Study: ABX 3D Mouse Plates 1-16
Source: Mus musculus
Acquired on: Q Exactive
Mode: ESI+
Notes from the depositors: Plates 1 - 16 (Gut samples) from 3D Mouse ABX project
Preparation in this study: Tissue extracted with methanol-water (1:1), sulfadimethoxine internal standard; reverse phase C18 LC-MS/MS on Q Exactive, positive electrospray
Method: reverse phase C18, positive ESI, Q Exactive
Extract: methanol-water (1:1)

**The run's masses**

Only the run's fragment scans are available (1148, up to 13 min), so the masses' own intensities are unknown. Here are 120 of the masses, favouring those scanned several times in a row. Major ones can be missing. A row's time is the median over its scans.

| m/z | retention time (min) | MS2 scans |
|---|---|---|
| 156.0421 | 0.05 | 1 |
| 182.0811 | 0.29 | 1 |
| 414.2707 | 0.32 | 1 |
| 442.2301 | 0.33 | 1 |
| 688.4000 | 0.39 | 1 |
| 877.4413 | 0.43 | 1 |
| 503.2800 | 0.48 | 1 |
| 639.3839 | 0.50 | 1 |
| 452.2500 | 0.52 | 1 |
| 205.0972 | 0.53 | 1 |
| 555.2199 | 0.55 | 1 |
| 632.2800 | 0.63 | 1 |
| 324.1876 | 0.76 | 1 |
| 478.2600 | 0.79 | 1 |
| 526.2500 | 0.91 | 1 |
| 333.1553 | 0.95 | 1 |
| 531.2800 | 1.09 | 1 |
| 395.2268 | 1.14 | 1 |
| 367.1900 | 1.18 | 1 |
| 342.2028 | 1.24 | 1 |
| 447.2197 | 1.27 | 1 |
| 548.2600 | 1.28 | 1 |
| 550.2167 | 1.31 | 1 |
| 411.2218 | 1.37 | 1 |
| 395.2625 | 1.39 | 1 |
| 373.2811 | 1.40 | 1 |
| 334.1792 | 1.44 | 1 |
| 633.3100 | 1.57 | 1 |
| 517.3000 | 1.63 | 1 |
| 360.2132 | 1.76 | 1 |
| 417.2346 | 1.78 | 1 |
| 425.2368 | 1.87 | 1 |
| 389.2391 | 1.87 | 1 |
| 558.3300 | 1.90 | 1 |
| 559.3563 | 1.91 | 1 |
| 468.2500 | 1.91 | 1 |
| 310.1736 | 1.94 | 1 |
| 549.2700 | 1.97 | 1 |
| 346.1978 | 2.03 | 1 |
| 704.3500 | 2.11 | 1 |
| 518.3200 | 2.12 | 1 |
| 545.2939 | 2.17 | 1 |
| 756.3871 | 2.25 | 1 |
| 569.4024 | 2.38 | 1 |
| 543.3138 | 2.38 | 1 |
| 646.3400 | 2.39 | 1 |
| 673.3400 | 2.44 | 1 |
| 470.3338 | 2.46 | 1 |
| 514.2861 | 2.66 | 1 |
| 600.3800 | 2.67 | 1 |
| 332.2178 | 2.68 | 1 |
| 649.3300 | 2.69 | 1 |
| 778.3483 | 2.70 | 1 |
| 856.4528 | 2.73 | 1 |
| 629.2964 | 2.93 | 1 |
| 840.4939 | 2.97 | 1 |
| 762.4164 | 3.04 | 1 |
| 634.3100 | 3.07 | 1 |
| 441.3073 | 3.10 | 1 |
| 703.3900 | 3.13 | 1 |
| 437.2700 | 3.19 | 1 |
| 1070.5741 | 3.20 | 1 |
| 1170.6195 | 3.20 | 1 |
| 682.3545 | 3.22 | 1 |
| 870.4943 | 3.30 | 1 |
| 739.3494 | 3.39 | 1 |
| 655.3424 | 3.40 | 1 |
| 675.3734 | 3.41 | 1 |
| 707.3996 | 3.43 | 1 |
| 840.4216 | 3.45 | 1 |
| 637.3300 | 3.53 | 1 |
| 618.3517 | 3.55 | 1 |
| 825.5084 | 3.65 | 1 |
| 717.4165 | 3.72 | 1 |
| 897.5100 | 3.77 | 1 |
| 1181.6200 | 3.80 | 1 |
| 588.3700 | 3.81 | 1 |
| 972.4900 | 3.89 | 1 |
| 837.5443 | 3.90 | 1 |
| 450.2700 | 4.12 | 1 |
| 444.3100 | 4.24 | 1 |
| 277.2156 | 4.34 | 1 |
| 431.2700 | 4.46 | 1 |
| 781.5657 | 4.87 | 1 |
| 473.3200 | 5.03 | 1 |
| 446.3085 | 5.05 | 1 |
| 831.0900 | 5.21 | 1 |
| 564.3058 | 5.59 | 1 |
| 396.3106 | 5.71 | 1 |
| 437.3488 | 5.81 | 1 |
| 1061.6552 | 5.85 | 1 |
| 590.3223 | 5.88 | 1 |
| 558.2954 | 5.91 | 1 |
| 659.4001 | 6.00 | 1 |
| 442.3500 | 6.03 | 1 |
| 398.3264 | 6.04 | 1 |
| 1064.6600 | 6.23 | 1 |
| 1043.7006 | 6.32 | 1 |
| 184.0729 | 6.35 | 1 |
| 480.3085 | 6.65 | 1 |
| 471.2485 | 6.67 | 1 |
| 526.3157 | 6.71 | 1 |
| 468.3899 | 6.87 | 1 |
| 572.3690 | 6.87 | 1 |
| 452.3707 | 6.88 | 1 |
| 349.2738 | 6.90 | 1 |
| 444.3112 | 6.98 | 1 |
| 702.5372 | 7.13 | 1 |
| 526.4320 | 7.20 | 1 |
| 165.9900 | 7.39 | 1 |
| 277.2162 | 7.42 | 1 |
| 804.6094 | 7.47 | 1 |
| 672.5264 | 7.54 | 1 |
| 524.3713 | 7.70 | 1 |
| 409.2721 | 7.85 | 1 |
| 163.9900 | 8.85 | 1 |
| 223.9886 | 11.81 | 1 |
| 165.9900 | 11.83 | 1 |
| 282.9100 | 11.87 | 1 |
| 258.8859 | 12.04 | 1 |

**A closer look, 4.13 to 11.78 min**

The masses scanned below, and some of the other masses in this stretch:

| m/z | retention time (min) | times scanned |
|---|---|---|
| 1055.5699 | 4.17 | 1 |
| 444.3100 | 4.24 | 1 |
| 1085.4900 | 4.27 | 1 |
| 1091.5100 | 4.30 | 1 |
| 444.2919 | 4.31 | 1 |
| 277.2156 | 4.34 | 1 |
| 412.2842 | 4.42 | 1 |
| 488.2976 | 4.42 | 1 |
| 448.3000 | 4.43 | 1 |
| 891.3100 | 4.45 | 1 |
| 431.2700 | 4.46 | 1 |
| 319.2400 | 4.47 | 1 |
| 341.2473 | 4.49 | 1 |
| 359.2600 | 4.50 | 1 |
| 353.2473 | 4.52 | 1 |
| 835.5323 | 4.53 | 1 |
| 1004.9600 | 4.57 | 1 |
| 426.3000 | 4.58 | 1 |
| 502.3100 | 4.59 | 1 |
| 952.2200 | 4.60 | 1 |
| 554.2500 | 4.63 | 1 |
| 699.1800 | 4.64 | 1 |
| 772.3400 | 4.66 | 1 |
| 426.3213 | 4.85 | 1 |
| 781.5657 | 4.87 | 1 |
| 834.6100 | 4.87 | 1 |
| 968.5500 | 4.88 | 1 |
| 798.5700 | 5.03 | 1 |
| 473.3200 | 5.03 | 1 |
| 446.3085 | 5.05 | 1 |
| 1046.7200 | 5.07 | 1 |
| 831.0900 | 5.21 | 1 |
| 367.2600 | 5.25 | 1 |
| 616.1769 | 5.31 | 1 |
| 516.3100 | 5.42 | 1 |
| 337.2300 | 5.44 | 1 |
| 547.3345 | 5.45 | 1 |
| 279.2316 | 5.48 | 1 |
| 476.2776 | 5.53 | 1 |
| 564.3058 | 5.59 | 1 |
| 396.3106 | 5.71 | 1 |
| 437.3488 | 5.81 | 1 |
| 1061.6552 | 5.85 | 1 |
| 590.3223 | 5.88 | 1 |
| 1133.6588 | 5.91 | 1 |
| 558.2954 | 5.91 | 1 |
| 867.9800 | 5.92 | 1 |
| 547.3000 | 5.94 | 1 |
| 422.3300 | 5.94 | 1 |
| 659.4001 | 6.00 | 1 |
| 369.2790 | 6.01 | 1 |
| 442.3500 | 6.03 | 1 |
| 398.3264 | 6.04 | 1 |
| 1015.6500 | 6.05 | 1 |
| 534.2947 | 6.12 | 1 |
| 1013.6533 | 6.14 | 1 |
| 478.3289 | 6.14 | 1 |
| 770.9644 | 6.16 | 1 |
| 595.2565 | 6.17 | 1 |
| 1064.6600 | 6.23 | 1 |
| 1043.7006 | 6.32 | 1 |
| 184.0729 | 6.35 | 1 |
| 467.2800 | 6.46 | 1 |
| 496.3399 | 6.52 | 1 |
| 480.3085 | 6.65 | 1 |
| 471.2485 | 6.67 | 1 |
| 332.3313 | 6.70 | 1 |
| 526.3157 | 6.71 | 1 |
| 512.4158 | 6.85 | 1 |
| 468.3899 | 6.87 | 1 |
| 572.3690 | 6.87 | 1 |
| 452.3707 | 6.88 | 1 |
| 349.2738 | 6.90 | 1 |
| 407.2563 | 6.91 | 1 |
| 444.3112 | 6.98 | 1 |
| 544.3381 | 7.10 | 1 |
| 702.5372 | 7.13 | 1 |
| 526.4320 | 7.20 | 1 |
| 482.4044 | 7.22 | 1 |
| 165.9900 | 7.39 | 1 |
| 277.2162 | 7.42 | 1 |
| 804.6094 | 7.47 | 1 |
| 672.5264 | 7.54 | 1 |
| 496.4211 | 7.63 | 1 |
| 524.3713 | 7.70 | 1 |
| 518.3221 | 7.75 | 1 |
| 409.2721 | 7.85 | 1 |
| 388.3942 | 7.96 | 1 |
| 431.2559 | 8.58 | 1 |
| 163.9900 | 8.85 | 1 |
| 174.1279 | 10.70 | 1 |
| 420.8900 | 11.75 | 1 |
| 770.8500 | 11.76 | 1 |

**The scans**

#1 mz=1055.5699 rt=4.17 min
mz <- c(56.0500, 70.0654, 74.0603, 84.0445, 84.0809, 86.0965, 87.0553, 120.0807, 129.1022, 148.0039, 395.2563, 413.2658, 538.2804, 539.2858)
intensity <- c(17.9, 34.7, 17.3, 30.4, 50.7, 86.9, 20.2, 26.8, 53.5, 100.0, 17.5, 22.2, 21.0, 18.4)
Ion formula probably C52H90N2NaO14S2+. What was isolated is the M+2 isotope of that ion.

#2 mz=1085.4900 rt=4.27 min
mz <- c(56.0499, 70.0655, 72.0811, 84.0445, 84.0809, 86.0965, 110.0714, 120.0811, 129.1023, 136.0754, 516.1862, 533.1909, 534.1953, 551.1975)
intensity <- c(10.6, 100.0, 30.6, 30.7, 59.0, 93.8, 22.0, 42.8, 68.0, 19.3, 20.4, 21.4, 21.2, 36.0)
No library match. No formula scored well. Small ions: 110.0714 C5H8N3+, 86.0965 C5H12N+, 84.0809 C5H10N+, 84.0445 C4H6NO+, 72.0811 C4H10N+, 70.0655 C4H8N+, 56.0499 C3H6N+. Often a marker: 110.0714 (histidine immonium), 86.0965 (leucine or isoleucine immonium), 84.0809 (lysine or pipecolate immonium); isomers are possible.

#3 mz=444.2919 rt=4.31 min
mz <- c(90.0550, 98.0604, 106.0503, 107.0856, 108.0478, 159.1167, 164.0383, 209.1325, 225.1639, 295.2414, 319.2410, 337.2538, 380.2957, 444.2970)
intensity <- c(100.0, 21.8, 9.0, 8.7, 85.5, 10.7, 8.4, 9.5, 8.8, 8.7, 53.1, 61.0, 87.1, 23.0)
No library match. No formula scored well. Small ions: 159.1167 C12H15+, 107.0856 C8H11+, 106.0503 C3H8NO3+, 98.0604 C5H8NO+, 90.0550 C3H8NO2+.

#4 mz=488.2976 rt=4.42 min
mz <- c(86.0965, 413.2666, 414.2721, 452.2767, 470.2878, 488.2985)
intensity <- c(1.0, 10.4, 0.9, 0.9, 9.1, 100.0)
Likely glycocholic acid, CC(CCC(=O)NCC(=O)O)C1CCC2C3C(O)CC4CC(O)CCC4(C)C3CC(O)C12C or a close isomer (C26H43NO6, [M+Na]+). Class: Steroids and steroid derivatives.
Fragment ions:
  488.2985 precursor
  470.2878 C26H41NNaO5+ loss of H2O
  413.2666 C24H38NaO4+ loss of C2H5NO2
  86.0965 C5H12N+

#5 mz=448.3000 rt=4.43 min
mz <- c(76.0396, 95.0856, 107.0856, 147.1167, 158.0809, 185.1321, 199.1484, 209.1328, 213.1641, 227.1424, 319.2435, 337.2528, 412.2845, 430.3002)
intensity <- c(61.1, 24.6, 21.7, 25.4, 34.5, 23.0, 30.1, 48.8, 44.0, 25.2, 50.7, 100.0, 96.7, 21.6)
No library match. No formula scored well. Small ions: 147.1167 C11H15+, 107.0856 C8H11+, 95.0856 C7H11+, 76.0396 C2H6NO2+.

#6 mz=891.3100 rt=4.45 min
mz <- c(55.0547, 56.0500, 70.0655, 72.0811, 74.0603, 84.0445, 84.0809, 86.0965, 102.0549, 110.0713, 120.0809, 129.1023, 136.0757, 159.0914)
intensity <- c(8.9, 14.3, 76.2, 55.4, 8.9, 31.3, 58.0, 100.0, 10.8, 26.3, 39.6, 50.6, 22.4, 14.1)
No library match. No formula scored well. Small ions: 159.0914 C10H11N2+, 136.0757 C8H10NO+, 110.0713 C5H8N3+, 102.0549 C4H8NO2+, 86.0965 C5H12N+, 84.0809 C5H10N+, 84.0445 C4H6NO+, 74.0603 C3H8NO+, 72.0811 C4H10N+, 70.0655 C4H8N+, 56.0500 C3H6N+, 55.0547 C4H7+. Often a marker: 136.0757 (tyrosine immonium), 110.0713 (histidine immonium), 86.0965 (leucine or isoleucine immonium); isomers are possible.

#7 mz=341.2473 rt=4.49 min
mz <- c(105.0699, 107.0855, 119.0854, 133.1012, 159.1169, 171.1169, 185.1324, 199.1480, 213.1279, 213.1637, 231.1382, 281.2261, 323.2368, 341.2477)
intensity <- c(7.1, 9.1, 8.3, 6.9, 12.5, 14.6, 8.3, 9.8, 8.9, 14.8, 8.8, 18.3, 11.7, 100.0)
The ion is C23H33O2+. Class: Steroids and steroid derivatives.
Fragment ions:
  341.2477 precursor
  323.2368 C23H31O+ loss of H2O
  281.2261 C21H29+ loss of C2H4O2
  231.1382 C15H19O2+
  213.1637 C16H21+
  213.1279 C15H17O+
  199.1480 C15H19+
  185.1324 C14H17+
  171.1169 C13H15+
  159.1169 C12H15+
  133.1012 C10H13+
  119.0854 C9H11+
  107.0855 C8H11+
  105.0699 C8H9+

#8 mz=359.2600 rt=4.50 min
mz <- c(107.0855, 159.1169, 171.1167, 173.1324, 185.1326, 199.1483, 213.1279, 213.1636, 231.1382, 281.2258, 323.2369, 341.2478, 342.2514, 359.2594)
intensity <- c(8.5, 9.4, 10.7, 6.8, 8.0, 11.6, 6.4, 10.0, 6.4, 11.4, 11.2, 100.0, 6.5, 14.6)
[M+H-2H2O]+ of C23H38O5, probably Norcholic acid, CC(CC(=O)O)C1CCC2C3C(O)CC4CC(O)CCC4(C)C3CC(O)C12C. Class: Steroids and steroid derivatives.
Fragment ions:
  359.2594 precursor
  341.2478 C23H33O2+ loss of H2O
  323.2369 C23H31O+ loss of 2 H2O
  281.2258 C21H29+ loss of C2H6O3
  231.1382 C15H19O2+
  213.1636 C16H21+
  213.1279 C15H17O+
  199.1483 C15H19+
  185.1326 C14H17+
  173.1324 C13H17+
  171.1167 C13H15+
  159.1169 C12H15+
  107.0855 C8H11+
Structure candidates for C23H38O5 [M+H-2H2O]+, most likely first:
  Norcholic acid, CC(CC(=O)O)C1CCC2C3C(O)CC4CC(O)CCC4(C)C3CC(O)C12C 79%
  Noravicholic acid, CC(CC(=O)O)C1C(O)CC2C3C(O)CC4CC(O)CCC4(C)C3CCC21C 5%
  not listed 16%

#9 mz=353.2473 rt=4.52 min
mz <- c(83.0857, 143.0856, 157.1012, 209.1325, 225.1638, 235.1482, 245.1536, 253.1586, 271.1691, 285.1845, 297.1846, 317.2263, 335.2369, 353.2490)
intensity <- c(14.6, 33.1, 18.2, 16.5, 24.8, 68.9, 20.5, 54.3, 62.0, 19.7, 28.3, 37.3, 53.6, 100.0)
The ion is C24H33O2+. Class: Steroids and steroid derivatives.
Fragment ions:
  353.2490 precursor
  335.2369 C24H31O+ loss of H2O
  317.2263 C24H29+ loss of 2 H2O
  297.1846 C20H25O2+ loss of C4H8
  285.1845 C19H25O2+ loss of C5H8
  271.1691 C18H23O2+ loss of C6H10
  253.1586 C18H21O+
  245.1536 C16H21O2+
  235.1482 C18H19+
  225.1638 C17H21+
  209.1325 C16H17+
  157.1012 C12H13+
  143.0856 C11H11+
  83.0857 C6H11+

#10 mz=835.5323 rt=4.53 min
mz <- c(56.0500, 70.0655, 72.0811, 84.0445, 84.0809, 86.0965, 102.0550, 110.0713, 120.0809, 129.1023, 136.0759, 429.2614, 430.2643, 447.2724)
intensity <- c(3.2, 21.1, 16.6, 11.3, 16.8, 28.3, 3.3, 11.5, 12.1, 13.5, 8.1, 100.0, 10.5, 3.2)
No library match. No formula scored well. Small ions: 136.0759 C8H10NO+, 110.0713 C5H8N3+, 86.0965 C5H12N+, 84.0809 C5H10N+, 84.0445 C4H6NO+, 72.0811 C4H10N+, 70.0655 C4H8N+. Often a marker: 86.0965 (leucine or isoleucine immonium), 84.0809 (lysine or pipecolate immonium), 70.0655 (proline immonium); isomers are possible.

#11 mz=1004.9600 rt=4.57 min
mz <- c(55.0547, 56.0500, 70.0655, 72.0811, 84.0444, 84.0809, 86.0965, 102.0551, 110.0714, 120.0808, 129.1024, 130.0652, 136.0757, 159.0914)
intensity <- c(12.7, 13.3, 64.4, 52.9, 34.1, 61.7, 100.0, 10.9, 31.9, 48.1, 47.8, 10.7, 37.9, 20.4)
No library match. No formula scored well. Small ions: 159.0914 C10H11N2+, 136.0757 C8H10NO+, 130.0652 C9H8N+, 110.0714 C5H8N3+, 102.0551 C4H8NO2+, 86.0965 C5H12N+, 84.0809 C5H10N+, 84.0444 C4H6NO+, 72.0811 C4H10N+, 70.0655 C4H8N+, 56.0500 C3H6N+, 55.0547 C4H7+. Often a marker: 159.0914 (tryptophan immonium), 136.0757 (tyrosine immonium), 110.0714 (histidine immonium); isomers are possible.

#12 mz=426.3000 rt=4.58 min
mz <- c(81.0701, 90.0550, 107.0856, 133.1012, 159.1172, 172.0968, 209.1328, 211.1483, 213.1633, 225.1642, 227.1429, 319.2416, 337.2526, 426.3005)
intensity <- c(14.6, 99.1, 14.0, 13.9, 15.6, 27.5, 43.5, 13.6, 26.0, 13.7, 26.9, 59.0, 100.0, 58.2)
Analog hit: Ala-DCA | CC(NC(=O)CCC(C)C1CCC2C3CCC4CC(O)CCC4(C)C3CC(O)C12C)C(=O)O | [M+H-2H2O]+ | delta -2.0157 | -H2. (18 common, 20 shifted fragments) That gives C27H40NO3+. The scaffold is a hypothesis.
Fragment ions:
  426.3005 precursor
  337.2526 C24H33O+ loss of C3H7NO2
  319.2416 C24H31+
  227.1429 C16H19O+
  225.1642 C17H21+
  213.1633 C16H21+
  211.1483 C16H19+
  209.1328 C16H17+
  172.0968 C8H14NO3+
  159.1172 C12H15+
  133.1012 C10H13+
  107.0856 C8H11+
  90.0550 C3H8NO2+
  81.0701 C6H9+

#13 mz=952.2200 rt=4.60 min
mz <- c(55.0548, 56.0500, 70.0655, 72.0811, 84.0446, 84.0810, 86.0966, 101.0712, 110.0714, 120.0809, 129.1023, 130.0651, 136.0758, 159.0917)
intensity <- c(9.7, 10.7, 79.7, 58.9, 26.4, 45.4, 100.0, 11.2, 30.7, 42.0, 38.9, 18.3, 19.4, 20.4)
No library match. No formula scored well. Small ions: 159.0917 C10H11N2+, 136.0758 C8H10NO+, 130.0651 C9H8N+, 110.0714 C5H8N3+, 101.0712 C4H9N2O+, 86.0966 C5H12N+, 84.0810 C5H10N+, 84.0446 C4H6NO+, 72.0811 C4H10N+, 70.0655 C4H8N+, 56.0500 C3H6N+, 55.0548 C4H7+. Often a marker: 159.0917 (tryptophan immonium), 136.0758 (tyrosine immonium), 130.0651 (indole methylene); isomers are possible.

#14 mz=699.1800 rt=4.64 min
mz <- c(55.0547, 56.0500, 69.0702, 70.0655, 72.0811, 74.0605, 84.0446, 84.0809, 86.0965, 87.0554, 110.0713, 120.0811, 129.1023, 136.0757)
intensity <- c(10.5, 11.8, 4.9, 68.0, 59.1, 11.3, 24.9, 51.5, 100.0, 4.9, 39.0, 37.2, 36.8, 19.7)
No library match. Formula candidates: C19H35N6O22+ 0.20. Small ions: 136.0757 C8H10NO+, 110.0713 C5H8N3+, 86.0965 C5H12N+, 84.0809 C5H10N+, 84.0446 C4H6NO+, 74.0605 C3H8NO+, 72.0811 C4H10N+, 70.0655 C4H8N+, 56.0500 C3H6N+, 55.0547 C4H7+. Often a marker: 136.0757 (tyrosine immonium), 110.0713 (histidine immonium), 86.0965 (leucine or isoleucine immonium); isomers are possible.

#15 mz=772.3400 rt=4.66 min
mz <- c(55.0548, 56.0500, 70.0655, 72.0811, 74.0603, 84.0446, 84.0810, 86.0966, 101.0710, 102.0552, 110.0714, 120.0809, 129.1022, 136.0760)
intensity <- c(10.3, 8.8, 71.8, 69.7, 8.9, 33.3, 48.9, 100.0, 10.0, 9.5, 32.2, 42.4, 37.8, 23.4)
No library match. No formula scored well. Small ions: 136.0760 C8H10NO+, 110.0714 C5H8N3+, 102.0552 C4H8NO2+, 101.0710 C4H9N2O+, 86.0966 C5H12N+, 84.0810 C5H10N+, 84.0446 C4H6NO+, 74.0603 C3H8NO+, 72.0811 C4H10N+, 70.0655 C4H8N+, 56.0500 C3H6N+, 55.0548 C4H7+. Often a marker: 136.0760 (tyrosine immonium), 110.0714 (histidine immonium), 86.0966 (leucine or isoleucine immonium); isomers are possible.

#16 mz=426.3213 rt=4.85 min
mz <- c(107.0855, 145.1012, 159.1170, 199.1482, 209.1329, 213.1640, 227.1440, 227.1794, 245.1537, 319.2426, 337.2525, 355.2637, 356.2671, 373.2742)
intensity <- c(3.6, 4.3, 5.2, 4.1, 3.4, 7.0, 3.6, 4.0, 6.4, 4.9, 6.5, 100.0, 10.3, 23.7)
[M+NH4]+, C24H40O5, CC(CCC(=O)O)C1CCC2C3C(O)CC4CC(O)CCC4(C)C3CC(O)C12C, cholic acid [level 2]. Belongs to Steroids and steroid derivatives.
Fragment ions:
  373.2742 C24H37O3+ loss of 2 H2O + NH3
  355.2637 C24H35O2+
  337.2525 C24H33O+
  227.1794 C17H23+
  227.1440 C16H19O+
  213.1640 C16H21+
  209.1329 C16H17+
  199.1482 C15H19+
  159.1170 C12H15+
  145.1012 C11H13+
  107.0855 C8H11+

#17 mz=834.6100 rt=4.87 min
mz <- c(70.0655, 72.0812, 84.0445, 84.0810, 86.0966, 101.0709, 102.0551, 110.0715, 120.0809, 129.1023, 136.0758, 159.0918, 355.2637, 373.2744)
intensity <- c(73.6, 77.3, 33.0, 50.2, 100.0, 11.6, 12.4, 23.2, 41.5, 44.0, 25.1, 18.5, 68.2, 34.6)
Comes out with scan 16, and the two masses fit one molecule, C24H40O5, as [M+NH4]+ there and [2M+NH4]+ here. The ion is then C48H84NO10+.
Fragment ions:
  373.2744 C24H37O3+
  355.2637 C24H35O2+
  136.0758 C8H10NO+
  102.0551 C4H8NO2+
  86.0966 C5H12N+
  84.0810 C5H10N+
  84.0445 C4H6NO+
  72.0812 C4H10N+
  70.0655 C4H8N+

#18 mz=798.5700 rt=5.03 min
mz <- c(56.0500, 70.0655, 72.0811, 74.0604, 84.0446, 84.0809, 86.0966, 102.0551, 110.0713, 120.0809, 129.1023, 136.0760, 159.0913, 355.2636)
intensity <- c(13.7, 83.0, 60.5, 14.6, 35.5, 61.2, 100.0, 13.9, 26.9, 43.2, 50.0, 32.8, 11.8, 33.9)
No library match. No formula scored well. Small ions: 159.0913 C10H11N2+, 136.0760 C8H10NO+, 110.0713 C5H8N3+, 102.0551 C4H8NO2+, 86.0966 C5H12N+, 84.0809 C5H10N+, 84.0446 C4H6NO+, 74.0604 C3H8NO+, 72.0811 C4H10N+, 70.0655 C4H8N+, 56.0500 C3H6N+. Often a marker: 136.0760 (tyrosine immonium), 110.0713 (histidine immonium), 86.0966 (leucine or isoleucine immonium); isomers are possible.

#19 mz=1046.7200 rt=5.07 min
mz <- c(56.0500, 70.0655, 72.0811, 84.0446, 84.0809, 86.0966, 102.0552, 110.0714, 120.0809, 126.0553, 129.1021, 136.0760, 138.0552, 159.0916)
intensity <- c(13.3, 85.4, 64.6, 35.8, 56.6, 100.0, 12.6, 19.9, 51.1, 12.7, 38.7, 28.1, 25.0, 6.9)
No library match. No formula scored well. Small ions: 159.0916 C10H11N2+, 138.0552 C7H8NO2+, 136.0760 C8H10NO+, 126.0553 C6H8NO2+, 110.0714 C5H8N3+, 102.0552 C4H8NO2+, 86.0966 C5H12N+, 84.0809 C5H10N+, 84.0446 C4H6NO+, 72.0811 C4H10N+, 70.0655 C4H8N+, 56.0500 C3H6N+. Often a marker: 136.0760 (tyrosine immonium), 110.0714 (histidine immonium), 86.0966 (leucine or isoleucine immonium); isomers are possible.

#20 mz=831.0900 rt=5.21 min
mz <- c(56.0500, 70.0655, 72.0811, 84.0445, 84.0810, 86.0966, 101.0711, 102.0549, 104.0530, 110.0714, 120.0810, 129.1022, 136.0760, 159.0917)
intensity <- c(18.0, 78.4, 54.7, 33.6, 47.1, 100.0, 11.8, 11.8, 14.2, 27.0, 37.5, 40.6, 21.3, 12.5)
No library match. No formula scored well. Small ions: 159.0917 C10H11N2+, 136.0760 C8H10NO+, 110.0714 C5H8N3+, 102.0549 C4H8NO2+, 101.0711 C4H9N2O+, 86.0966 C5H12N+, 84.0810 C5H10N+, 84.0445 C4H6NO+, 72.0811 C4H10N+, 70.0655 C4H8N+, 56.0500 C3H6N+. Often a marker: 136.0760 (tyrosine immonium), 110.0714 (histidine immonium), 86.0966 (leucine or isoleucine immonium); isomers are possible.

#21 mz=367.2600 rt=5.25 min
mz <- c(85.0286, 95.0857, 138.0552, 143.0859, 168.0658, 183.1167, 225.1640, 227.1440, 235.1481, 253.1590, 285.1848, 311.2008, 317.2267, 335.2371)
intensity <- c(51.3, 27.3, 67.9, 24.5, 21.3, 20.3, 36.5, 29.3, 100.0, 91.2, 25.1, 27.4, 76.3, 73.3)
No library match. No formula scored well. Small ions: 168.0658 C8H10NO3+, 143.0859 C11H11+, 138.0552 C7H8NO2+, 95.0857 C7H11+, 85.0286 C4H5O2+.

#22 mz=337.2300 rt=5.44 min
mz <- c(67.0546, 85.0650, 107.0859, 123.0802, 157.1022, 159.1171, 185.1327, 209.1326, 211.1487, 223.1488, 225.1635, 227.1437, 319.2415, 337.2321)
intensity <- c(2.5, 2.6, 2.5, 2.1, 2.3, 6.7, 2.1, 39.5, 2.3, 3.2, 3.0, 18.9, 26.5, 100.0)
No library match. No formula scored well. Small ions: 159.1171 C12H15+, 107.0859 C8H11+, 85.0650 C5H9O+, 67.0546 C5H7+.

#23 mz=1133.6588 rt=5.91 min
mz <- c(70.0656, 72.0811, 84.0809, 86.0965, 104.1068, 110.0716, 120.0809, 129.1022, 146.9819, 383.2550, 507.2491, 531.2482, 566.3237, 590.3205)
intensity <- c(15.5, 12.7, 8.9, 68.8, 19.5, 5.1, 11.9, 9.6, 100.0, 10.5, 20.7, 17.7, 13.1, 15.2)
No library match. No formula scored well. Small ions: 110.0716 C5H8N3+, 104.1068 C5H14NO+, 86.0965 C5H12N+, 84.0809 C5H10N+, 72.0811 C4H10N+, 70.0656 C4H8N+. Often a marker: 104.1068 (choline), 70.0656 (proline immonium); isomers are possible.

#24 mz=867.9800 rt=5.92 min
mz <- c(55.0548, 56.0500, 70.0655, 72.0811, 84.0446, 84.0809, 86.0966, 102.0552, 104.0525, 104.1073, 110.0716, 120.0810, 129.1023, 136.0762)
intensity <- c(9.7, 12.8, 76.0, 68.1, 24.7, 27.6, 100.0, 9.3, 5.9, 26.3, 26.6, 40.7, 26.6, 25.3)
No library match. No formula scored well. Small ions: 136.0762 C8H10NO+, 104.1073 C5H14NO+, 102.0552 C4H8NO2+, 86.0966 C5H12N+, 84.0809 C5H10N+, 84.0446 C4H6NO+, 72.0811 C4H10N+, 70.0655 C4H8N+, 56.0500 C3H6N+, 55.0548 C4H7+. Often a marker: 136.0762 (tyrosine immonium), 104.1073 (choline), 86.0966 (leucine or isoleucine immonium); isomers are possible.

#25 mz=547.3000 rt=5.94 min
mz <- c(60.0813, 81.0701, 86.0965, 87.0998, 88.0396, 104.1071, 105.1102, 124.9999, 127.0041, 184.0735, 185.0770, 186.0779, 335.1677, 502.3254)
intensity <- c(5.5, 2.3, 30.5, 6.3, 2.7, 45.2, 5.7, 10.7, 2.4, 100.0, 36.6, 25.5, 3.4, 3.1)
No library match. No formula scored well. Small ions: 104.1071 C5H14NO+, 86.0965 C5H12N+, 60.0813 C3H10N+. Often a marker: 104.1071 (choline); isomers are possible.

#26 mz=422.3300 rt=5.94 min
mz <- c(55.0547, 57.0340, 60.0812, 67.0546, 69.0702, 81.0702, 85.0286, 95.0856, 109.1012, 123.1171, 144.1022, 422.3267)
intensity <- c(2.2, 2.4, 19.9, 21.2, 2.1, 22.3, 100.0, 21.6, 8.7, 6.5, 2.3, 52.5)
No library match. Formula candidates: C22H48NO4S+ 0.22. Small ions: 123.1171 C9H15+, 109.1012 C8H13+, 95.0856 C7H11+, 85.0286 C4H5O2+, 81.0702 C6H9+, 67.0546 C5H7+, 60.0812 C3H10N+. Often a marker: 85.0286 (the acylcarnitine marker); isomers are possible.

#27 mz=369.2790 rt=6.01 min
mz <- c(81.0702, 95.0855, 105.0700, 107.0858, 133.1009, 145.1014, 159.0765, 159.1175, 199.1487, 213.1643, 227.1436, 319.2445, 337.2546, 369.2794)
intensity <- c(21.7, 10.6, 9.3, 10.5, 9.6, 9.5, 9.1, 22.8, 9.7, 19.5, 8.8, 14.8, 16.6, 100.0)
Ion C25H37O2+, likely [M+H-2H2O]+ of C25H40O4; structure open. Class: Steroids and steroid derivatives.
Fragment ions:
  369.2794 precursor
  227.1436 C16H19O+
  213.1643 C16H21+
  199.1487 C15H19+
  159.1175 C12H15+
  145.1014 C11H13+
  133.1009 C10H13+
  107.0858 C8H11+
  105.0700 C8H9+
  95.0855 C7H11+
  81.0702 C6H9+

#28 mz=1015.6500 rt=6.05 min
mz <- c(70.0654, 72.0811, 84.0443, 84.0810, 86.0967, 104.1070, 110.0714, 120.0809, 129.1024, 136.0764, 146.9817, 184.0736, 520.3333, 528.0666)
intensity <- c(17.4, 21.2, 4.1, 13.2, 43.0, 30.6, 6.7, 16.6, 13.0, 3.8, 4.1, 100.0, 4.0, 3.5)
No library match. No formula scored well. Small ions: 110.0714 C5H8N3+, 104.1070 C5H14NO+, 86.0967 C5H12N+, 84.0810 C5H10N+, 72.0811 C4H10N+, 70.0654 C4H8N+. Often a marker: 104.1070 (choline), 70.0654 (proline immonium); isomers are possible.

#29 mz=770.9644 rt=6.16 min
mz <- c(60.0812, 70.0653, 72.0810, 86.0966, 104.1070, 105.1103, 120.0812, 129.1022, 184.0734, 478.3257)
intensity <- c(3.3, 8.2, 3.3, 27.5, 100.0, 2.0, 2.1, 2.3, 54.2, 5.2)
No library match. No formula scored well. Small ions: 104.1070 C5H14NO+, 86.0966 C5H12N+, 70.0653 C4H8N+. Often a marker: 104.1070 (choline); isomers are possible.

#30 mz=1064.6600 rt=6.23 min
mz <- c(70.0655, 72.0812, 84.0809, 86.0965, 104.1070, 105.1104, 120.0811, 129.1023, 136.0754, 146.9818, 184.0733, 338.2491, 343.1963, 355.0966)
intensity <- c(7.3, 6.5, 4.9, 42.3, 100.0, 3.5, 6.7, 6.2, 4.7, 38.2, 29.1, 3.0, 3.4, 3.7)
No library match. No formula scored well. Small ions: 104.1070 C5H14NO+, 86.0965 C5H12N+, 72.0812 C4H10N+, 70.0655 C4H8N+. Often a marker: 104.1070 (choline); isomers are possible.

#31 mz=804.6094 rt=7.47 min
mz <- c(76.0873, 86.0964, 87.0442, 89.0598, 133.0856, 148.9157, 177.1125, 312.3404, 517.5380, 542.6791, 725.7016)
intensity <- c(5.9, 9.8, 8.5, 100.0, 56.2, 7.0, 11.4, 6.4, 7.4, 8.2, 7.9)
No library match. No formula scored well. Small ions: 89.0598 C4H9O2+, 87.0442 C4H7O2+, 86.0964 C5H12N+, 76.0873 C2H10N3+. Often a marker: 89.0598 (polyethylene glycol unit); isomers are possible.

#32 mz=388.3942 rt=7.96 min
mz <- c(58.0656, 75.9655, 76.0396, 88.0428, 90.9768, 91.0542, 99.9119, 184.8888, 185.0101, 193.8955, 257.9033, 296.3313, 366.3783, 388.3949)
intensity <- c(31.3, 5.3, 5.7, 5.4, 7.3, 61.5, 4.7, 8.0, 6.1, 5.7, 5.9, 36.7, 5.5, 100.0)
The ion is C27H50N+. Class: Benzene and substituted derivatives. This scan alone may not settle the call.
Fragment ions:
  388.3949 precursor
  296.3313 C20H42N+ loss of C7H8
  91.0542 C7H7+
  58.0656 C3H8N+

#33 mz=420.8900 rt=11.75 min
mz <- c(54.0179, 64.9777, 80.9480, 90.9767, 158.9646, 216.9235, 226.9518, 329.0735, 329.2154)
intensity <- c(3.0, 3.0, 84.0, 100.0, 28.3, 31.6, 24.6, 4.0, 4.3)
Likely inorganic or metal-containing ion.

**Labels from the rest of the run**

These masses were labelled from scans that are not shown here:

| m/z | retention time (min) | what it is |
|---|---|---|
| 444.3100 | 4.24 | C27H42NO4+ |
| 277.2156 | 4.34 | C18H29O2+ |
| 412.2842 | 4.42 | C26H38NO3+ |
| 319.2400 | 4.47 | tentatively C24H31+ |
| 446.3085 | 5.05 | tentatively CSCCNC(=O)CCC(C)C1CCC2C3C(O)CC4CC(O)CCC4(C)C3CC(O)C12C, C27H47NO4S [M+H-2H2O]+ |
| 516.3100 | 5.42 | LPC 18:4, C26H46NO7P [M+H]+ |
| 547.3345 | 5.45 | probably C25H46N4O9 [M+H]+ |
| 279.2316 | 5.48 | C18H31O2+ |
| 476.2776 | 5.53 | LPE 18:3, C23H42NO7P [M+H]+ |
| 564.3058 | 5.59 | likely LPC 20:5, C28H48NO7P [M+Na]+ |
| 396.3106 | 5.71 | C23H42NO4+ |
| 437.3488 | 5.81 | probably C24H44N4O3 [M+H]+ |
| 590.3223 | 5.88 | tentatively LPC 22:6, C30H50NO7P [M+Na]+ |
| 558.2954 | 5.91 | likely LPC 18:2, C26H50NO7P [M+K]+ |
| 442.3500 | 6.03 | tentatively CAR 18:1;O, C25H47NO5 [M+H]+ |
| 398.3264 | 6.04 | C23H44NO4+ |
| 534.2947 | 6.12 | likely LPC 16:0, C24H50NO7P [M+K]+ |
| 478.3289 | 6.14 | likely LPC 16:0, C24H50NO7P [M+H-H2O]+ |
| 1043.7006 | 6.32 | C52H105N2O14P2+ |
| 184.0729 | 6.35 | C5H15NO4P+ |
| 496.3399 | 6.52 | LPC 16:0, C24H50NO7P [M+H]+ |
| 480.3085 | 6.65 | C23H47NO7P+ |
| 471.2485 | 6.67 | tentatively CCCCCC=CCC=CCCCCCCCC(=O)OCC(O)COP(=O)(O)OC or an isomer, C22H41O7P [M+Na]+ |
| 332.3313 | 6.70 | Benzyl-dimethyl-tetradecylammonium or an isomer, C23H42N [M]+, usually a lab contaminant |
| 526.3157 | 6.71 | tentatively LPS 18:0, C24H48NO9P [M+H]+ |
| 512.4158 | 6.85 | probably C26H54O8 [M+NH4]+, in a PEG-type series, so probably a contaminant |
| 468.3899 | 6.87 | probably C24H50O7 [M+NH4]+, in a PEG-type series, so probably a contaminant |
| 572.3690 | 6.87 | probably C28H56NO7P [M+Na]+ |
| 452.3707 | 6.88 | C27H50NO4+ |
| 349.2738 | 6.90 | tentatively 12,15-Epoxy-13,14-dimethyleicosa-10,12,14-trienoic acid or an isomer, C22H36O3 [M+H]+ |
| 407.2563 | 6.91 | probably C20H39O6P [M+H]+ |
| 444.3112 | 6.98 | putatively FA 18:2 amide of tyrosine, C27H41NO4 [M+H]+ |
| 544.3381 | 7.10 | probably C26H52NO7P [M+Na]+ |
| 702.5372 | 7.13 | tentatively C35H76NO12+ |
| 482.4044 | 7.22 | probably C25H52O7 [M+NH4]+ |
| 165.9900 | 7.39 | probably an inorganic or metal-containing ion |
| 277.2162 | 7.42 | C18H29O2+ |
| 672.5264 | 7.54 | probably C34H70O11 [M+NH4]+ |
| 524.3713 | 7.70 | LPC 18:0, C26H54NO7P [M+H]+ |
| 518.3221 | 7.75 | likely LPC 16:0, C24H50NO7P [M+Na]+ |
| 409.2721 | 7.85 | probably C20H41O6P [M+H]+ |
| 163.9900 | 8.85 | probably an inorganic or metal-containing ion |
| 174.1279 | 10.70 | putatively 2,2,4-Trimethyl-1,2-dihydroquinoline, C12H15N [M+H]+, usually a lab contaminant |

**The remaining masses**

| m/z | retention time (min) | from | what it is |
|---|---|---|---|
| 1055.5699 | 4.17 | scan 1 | perhaps an isotope peak of C52H90N2NaO14S2+ |
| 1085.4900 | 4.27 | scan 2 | unlabelled |
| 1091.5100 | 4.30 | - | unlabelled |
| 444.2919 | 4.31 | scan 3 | unlabelled |
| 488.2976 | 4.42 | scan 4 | likely glycocholic acid or an isomer, C26H43NO6 [M+Na]+ |
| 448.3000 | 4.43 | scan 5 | unlabelled |
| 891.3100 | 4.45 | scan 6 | unlabelled |
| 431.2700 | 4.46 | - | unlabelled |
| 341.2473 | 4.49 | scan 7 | C23H33O2+ |
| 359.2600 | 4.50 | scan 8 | likely Norcholic acid, C23H38O5 [M+H-2H2O]+ |
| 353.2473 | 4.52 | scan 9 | C24H33O2+ |
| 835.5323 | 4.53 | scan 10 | unlabelled |
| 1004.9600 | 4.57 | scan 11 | unlabelled |
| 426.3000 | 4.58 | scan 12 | C27H40NO3+ |
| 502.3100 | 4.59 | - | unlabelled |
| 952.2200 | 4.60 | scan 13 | unlabelled |
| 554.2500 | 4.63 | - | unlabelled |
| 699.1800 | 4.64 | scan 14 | unlabelled |
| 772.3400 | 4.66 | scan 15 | unlabelled |
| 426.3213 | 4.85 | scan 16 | putatively cholic acid, C24H40O5 [M+NH4]+ |
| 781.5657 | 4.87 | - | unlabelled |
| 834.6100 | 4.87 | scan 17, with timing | probably [2M+NH4]+ of the molecule that gives 426.3213 (putatively cholic acid) |
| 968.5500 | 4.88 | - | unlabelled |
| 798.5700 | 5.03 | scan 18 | unlabelled |
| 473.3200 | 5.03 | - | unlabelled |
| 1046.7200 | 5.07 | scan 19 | unlabelled |
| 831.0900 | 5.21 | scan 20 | unlabelled |
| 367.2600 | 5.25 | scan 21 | unlabelled |
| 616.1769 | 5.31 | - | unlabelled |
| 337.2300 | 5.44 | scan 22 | unlabelled |
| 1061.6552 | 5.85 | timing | probably [2M+Na]+ of the molecule that gives 558.2954 (likely LPC 18:2) |
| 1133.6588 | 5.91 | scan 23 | unlabelled |
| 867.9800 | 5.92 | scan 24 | unlabelled |
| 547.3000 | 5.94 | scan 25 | unlabelled |
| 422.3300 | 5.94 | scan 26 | unlabelled |
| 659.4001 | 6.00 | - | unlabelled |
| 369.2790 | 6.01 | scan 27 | probably C25H40O4 [M+H-2H2O]+ |
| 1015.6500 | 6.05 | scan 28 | unlabelled |
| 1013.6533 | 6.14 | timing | probably [2M+Na]+ of the molecule that gives 534.2947 (likely LPC 16:0) |
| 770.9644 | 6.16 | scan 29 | unlabelled |
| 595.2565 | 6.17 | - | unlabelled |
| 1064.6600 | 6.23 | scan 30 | unlabelled |
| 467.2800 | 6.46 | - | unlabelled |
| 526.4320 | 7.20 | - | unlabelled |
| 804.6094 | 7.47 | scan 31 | unlabelled |
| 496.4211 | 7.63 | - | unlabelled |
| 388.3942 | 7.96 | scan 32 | probably C27H50N+ |
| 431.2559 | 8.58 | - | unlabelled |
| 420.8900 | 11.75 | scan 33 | probably an inorganic or metal-containing ion |
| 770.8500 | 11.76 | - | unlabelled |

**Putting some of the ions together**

- At 4.85 min, 2 masses probably come from one molecule, putatively cholic acid (C24H40O5): 426.3213 [M+NH4]+ and 834.6100 [2M+NH4]+.
- At 5.91 min, 2 masses probably come from one molecule, likely LPC 18:2 (C26H50NO7P): 558.2954 [M+K]+ and 1061.6552 [2M+Na]+.
- At 6.12 min, 2 masses probably come from one molecule, likely LPC 16:0 (C24H50NO7P): 534.2947 [M+K]+ and 1013.6533 [2M+Na]+.